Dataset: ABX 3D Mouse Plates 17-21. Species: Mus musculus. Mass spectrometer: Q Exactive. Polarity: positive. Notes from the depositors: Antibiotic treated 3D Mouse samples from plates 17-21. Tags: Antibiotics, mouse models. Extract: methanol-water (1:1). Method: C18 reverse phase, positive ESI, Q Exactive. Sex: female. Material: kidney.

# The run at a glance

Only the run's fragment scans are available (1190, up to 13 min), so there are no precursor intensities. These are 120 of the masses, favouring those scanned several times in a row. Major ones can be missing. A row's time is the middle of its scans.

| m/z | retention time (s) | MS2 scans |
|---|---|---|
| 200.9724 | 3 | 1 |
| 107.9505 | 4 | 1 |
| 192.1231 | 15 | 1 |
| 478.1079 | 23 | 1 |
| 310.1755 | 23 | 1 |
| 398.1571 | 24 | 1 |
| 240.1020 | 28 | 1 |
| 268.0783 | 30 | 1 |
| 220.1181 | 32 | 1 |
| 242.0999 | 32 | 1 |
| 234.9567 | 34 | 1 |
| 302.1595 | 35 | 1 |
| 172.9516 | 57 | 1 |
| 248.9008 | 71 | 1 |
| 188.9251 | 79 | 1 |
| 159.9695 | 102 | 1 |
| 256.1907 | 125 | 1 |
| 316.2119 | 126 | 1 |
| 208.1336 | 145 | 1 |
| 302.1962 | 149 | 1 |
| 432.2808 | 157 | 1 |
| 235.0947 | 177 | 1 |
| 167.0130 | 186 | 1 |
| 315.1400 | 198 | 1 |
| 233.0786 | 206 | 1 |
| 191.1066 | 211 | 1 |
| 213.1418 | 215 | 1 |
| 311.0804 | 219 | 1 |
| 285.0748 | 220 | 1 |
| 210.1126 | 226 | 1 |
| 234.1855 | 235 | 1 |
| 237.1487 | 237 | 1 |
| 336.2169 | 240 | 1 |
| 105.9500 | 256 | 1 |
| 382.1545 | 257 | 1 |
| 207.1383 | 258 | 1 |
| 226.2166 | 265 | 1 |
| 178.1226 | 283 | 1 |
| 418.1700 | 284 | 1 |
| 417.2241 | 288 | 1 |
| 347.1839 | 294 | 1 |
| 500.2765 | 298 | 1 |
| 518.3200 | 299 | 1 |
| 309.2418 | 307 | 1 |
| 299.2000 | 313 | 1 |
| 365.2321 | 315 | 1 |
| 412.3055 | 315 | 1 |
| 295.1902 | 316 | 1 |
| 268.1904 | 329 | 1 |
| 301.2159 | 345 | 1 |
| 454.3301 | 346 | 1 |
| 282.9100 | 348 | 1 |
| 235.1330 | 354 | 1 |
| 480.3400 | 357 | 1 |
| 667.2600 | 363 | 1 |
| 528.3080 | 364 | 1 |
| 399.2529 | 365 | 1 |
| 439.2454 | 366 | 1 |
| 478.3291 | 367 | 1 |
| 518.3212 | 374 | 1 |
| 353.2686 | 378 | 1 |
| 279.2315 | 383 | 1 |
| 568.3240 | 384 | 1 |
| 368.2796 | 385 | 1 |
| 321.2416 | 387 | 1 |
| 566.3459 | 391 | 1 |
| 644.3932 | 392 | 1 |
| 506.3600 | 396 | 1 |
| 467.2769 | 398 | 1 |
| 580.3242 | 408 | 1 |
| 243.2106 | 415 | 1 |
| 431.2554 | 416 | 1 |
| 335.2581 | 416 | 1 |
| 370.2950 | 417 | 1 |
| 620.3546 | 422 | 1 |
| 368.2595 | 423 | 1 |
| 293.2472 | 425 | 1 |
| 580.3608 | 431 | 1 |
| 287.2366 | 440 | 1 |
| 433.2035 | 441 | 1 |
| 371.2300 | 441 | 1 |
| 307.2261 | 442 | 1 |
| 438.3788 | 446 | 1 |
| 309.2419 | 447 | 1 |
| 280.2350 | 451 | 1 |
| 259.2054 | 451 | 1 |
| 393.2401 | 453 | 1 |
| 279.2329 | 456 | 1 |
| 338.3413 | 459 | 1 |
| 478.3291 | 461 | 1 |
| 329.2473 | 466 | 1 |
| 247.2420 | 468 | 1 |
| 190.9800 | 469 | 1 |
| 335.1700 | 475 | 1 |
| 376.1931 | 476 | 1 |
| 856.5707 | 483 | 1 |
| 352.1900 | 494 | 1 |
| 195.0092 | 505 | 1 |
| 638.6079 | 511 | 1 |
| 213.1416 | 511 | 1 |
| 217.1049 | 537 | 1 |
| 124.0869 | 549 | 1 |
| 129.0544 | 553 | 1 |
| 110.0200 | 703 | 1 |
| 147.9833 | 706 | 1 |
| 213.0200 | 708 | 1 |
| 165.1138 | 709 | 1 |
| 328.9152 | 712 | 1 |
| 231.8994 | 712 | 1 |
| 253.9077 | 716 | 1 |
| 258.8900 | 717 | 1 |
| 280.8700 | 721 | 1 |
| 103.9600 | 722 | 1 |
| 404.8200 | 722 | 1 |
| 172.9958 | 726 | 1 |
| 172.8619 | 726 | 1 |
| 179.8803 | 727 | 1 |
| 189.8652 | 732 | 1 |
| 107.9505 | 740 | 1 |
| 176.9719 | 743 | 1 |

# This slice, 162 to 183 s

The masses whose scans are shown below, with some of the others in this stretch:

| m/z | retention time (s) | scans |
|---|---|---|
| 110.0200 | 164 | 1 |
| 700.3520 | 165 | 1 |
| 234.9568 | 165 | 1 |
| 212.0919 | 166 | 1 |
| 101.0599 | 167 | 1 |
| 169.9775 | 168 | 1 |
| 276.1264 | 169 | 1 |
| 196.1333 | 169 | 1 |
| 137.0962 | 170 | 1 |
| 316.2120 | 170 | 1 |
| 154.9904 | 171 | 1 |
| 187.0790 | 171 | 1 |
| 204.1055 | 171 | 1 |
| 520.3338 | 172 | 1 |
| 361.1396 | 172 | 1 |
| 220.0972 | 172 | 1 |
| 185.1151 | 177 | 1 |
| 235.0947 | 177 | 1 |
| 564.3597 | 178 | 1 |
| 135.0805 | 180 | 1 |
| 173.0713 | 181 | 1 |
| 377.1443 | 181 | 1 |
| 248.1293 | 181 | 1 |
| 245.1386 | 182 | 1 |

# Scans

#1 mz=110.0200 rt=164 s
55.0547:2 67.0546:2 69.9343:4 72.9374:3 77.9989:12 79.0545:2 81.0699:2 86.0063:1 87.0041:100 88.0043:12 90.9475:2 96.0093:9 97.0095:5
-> Reads as inorganic or metal-containing ion. A better scan would help confirm this. Confidence 0.89.

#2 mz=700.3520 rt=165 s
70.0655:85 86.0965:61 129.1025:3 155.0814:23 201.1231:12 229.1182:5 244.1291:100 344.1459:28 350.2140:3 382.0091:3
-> Tentative composition C30H50N7O12+. Confidence 0.90.
Annotated peaks:
- 70.0655 C4H8N+
- 86.0965 C5H12N+
- 155.0814 C7H11N2O2+
- 201.1231 C9H17N2O3+
- 229.1182 C10H17N2O4+
- 244.1291 C10H18N3O4+

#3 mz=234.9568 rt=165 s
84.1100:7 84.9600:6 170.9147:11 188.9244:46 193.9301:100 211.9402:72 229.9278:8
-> Reads as inorganic or metal-containing ion. Confidence 0.80.

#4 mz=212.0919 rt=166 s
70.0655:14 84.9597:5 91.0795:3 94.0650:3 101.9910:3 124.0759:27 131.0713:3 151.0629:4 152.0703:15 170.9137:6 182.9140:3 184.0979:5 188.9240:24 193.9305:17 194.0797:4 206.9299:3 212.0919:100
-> Composition C10H14NO4+; not identified further. A better scan would help confirm this.

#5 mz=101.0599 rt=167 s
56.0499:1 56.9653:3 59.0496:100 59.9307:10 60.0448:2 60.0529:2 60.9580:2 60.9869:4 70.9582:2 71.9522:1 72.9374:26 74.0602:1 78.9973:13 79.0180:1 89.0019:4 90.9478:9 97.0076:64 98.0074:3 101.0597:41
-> Ion C5H9O2+, likely [M+H]+ of C5H8O2; structure open.

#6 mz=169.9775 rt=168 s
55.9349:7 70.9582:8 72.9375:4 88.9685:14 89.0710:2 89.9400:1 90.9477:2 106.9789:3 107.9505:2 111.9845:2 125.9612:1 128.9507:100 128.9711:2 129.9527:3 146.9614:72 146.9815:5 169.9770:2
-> Reads as inorganic or metal-containing ion. Confidence 0.80.

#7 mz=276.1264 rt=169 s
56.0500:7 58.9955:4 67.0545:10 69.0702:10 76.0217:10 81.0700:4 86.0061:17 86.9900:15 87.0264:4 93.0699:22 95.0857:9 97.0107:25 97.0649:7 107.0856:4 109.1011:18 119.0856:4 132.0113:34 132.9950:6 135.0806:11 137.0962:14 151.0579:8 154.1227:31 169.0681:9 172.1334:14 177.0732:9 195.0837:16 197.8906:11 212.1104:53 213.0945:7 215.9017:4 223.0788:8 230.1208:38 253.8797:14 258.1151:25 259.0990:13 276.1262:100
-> Tentatively 2-(7-carboxyheptyl)-1,3-thiazolidine-4-carboxylic acid, O=C(O)CCCCCCCC1NC(C(=O)O)CS1 (C12H21NO4S, [M+H]+). Confidence 0.68. Likely class: Carboxylic acids and derivatives.
Chance of each structure for C12H21NO4S [M+H]+:
- 0.68 2-(7-carboxyheptyl)-1,3-thiazolidine-4-carboxylic acid, O=C(O)CCCCCCCC1NC(C(=O)O)CS1
- 0.32 not listed
Annotated peaks:
- 56.0500 C3H6N+
- 58.9955 C2H3S+
- 67.0545 C5H7+
- 69.0702 C5H9+
- 76.0217 C2H6NS+
- 81.0700 C6H9+
- 86.0061 C3H4NS+
- 86.9900 C3H3OS+
- 87.0264 C4H7S+
- 93.0699 C7H9+
- 95.0857 C7H11+
- 97.0107 C5H5S+
- 97.0649 C6H9O+
- 107.0856 C8H11+
- 109.1011 C8H13+
- 119.0856 C9H11+
- 132.0113 C4H6NO2S+
- 132.9950 C4H5O3S+
- 135.0806 C9H11O+
- 137.0962 C9H13O+
- 151.0579 C9H11S+
- 154.1227 C9H16NO+
- 169.0681 C9H13OS+
- 172.1334 C9H18NO2+
- 177.0732 C11H13S+
- 195.0837 C11H15OS+
- 212.1104 C11H18NOS+ (loss of CH2O2 + H2O)
- 213.0945 C11H17O2S+ (loss of CH5NO2)
- 223.0788 C12H15O2S+ (loss of 2 H2O + NH3)
- 230.1208 C11H20NO2S+ (loss of CH2O2)
- 258.1151 C12H20NO3S+ (loss of H2O)
- 259.0990 C12H19O4S+ (loss of NH3)
- 276.1262 C12H22NO4S+ (precursor)

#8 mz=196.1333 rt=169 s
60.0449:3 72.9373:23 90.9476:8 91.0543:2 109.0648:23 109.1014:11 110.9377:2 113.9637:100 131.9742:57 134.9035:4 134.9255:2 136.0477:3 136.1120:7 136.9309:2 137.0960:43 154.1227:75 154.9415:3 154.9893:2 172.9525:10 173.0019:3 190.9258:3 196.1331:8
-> Tentative composition C11H18NO2+. Some main peaks are unassigned, so the spectrum may be mixed.

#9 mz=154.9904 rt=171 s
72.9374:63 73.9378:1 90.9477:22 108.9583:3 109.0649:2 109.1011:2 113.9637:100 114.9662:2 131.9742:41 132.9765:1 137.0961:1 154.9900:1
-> Reads as inorganic or metal-containing ion. Confidence 0.80.

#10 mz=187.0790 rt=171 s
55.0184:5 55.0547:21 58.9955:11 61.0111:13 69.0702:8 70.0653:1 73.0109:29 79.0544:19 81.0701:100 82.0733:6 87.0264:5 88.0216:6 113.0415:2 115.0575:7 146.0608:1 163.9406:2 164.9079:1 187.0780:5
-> Tentative composition C9H15O2S+. Confidence 0.69.
Annotated peaks:
- 55.0184 C3H3O+
- 55.0547 C4H7+
- 58.9955 C2H3S+
- 61.0111 C2H5S+
- 69.0702 C5H9+
- 73.0109 C3H5S+
- 79.0544 C6H7+
- 81.0701 C6H9+
- 87.0264 C4H7S+
- 115.0575 C6H11S+ (loss of C3H4O2)
- 187.0780 C9H15O2S+ (precursor)

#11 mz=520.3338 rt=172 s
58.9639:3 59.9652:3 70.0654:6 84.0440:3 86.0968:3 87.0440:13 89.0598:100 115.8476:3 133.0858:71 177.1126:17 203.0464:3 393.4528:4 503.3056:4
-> Composition C22H50NO12+; not identified further. Confidence 0.98.
Annotated peaks:
- 87.0440 C4H7O2+
- 89.0598 C4H9O2+
- 133.0858 C6H13O3+
- 177.1126 C8H17O4+
- 503.3056 C22H47O12+ (loss of NH3)

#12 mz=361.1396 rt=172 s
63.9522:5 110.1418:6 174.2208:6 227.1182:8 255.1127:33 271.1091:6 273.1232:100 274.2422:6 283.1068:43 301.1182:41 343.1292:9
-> Ion C18H21N2O6+, likely [M+H]+ of C18H20N2O6; structure open. Confidence 0.93.
Chance of each structure for C18H20N2O6 [M+H]+:
- 0.09 CC1=C(CCC(=O)O)C(=Cc2[nH]c(C=O)c(C)c2CCC(=O)O)NC1=O (in silico)
- 0.03 Cc1c(-c2[nH]c(C=O)c(CCC(=O)O)c2C)[nH]c(C=O)c1CCC(=O)O (in silico)
- 0.03 Cc1c(C=O)[nH]c(-c2[nH]c(C=O)c(C)c2CCC(=O)O)c1CCC(=O)O (in silico)
- 0.85 not listed
Annotated peaks:
- 227.1182 C14H15N2O+
- 255.1127 C15H15N2O2+
- 273.1232 C15H17N2O3+ (loss of C3H4O3)
- 283.1068 C16H15N2O3+ (loss of C2H6O3)
- 301.1182 C16H17N2O4+ (loss of C2H4O2)
- 343.1292 C18H19N2O5+ (loss of H2O)

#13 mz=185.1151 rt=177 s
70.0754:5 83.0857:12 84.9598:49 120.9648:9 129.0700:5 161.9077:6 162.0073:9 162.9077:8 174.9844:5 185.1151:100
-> Reads as inorganic or metal-containing ion. A better scan would help confirm this. Confidence 0.78.

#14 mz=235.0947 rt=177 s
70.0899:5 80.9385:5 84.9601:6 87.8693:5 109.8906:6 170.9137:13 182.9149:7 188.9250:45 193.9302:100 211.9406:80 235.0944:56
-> Reads as inorganic or metal-containing ion. Confidence 0.80.

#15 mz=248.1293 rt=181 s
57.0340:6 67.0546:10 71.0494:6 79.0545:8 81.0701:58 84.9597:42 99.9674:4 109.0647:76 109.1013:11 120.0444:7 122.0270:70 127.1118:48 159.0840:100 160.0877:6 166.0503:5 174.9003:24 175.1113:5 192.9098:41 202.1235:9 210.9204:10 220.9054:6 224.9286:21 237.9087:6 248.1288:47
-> Tentative composition C14H18NO3+. Some main peaks are unassigned, so the spectrum may be mixed.

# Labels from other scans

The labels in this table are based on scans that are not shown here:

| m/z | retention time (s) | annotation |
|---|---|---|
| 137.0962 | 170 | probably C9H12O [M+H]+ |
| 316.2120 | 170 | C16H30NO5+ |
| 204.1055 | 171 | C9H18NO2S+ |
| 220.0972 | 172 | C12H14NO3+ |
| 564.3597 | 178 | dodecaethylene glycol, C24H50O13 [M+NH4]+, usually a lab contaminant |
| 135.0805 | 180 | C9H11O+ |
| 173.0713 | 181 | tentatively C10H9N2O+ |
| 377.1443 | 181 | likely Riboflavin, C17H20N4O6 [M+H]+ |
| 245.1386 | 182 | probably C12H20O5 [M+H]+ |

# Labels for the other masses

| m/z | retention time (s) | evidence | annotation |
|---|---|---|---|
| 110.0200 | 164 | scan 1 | probably an inorganic or metal-containing ion |
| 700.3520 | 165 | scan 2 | tentatively C30H50N7O12+ |
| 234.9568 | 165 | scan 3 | probably an inorganic or metal-containing ion |
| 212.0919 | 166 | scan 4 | probably C10H14NO4+ |
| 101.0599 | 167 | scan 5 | probably C5H8O2 [M+H]+ |
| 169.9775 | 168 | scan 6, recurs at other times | probably an inorganic or metal-containing ion (perhaps background, or a peak's tail) |
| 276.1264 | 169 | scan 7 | tentatively 2-(7-carboxyheptyl)-1,3-thiazolidine-4-carboxylic acid, C12H21NO4S [M+H]+ |
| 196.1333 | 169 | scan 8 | tentatively C11H18NO2+ (the spectrum may be mixed) |
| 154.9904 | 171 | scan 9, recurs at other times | probably an inorganic or metal-containing ion (perhaps background, or a peak's tail) |
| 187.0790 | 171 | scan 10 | tentatively C9H15O2S+ |
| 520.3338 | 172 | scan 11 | C22H50NO12+ |
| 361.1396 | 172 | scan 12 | probably C18H20N2O6 [M+H]+ |
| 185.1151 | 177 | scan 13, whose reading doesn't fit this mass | unassigned |
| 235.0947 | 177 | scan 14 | probably an inorganic or metal-containing ion |
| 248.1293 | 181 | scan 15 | tentatively C14H18NO3+ (the spectrum may be mixed) |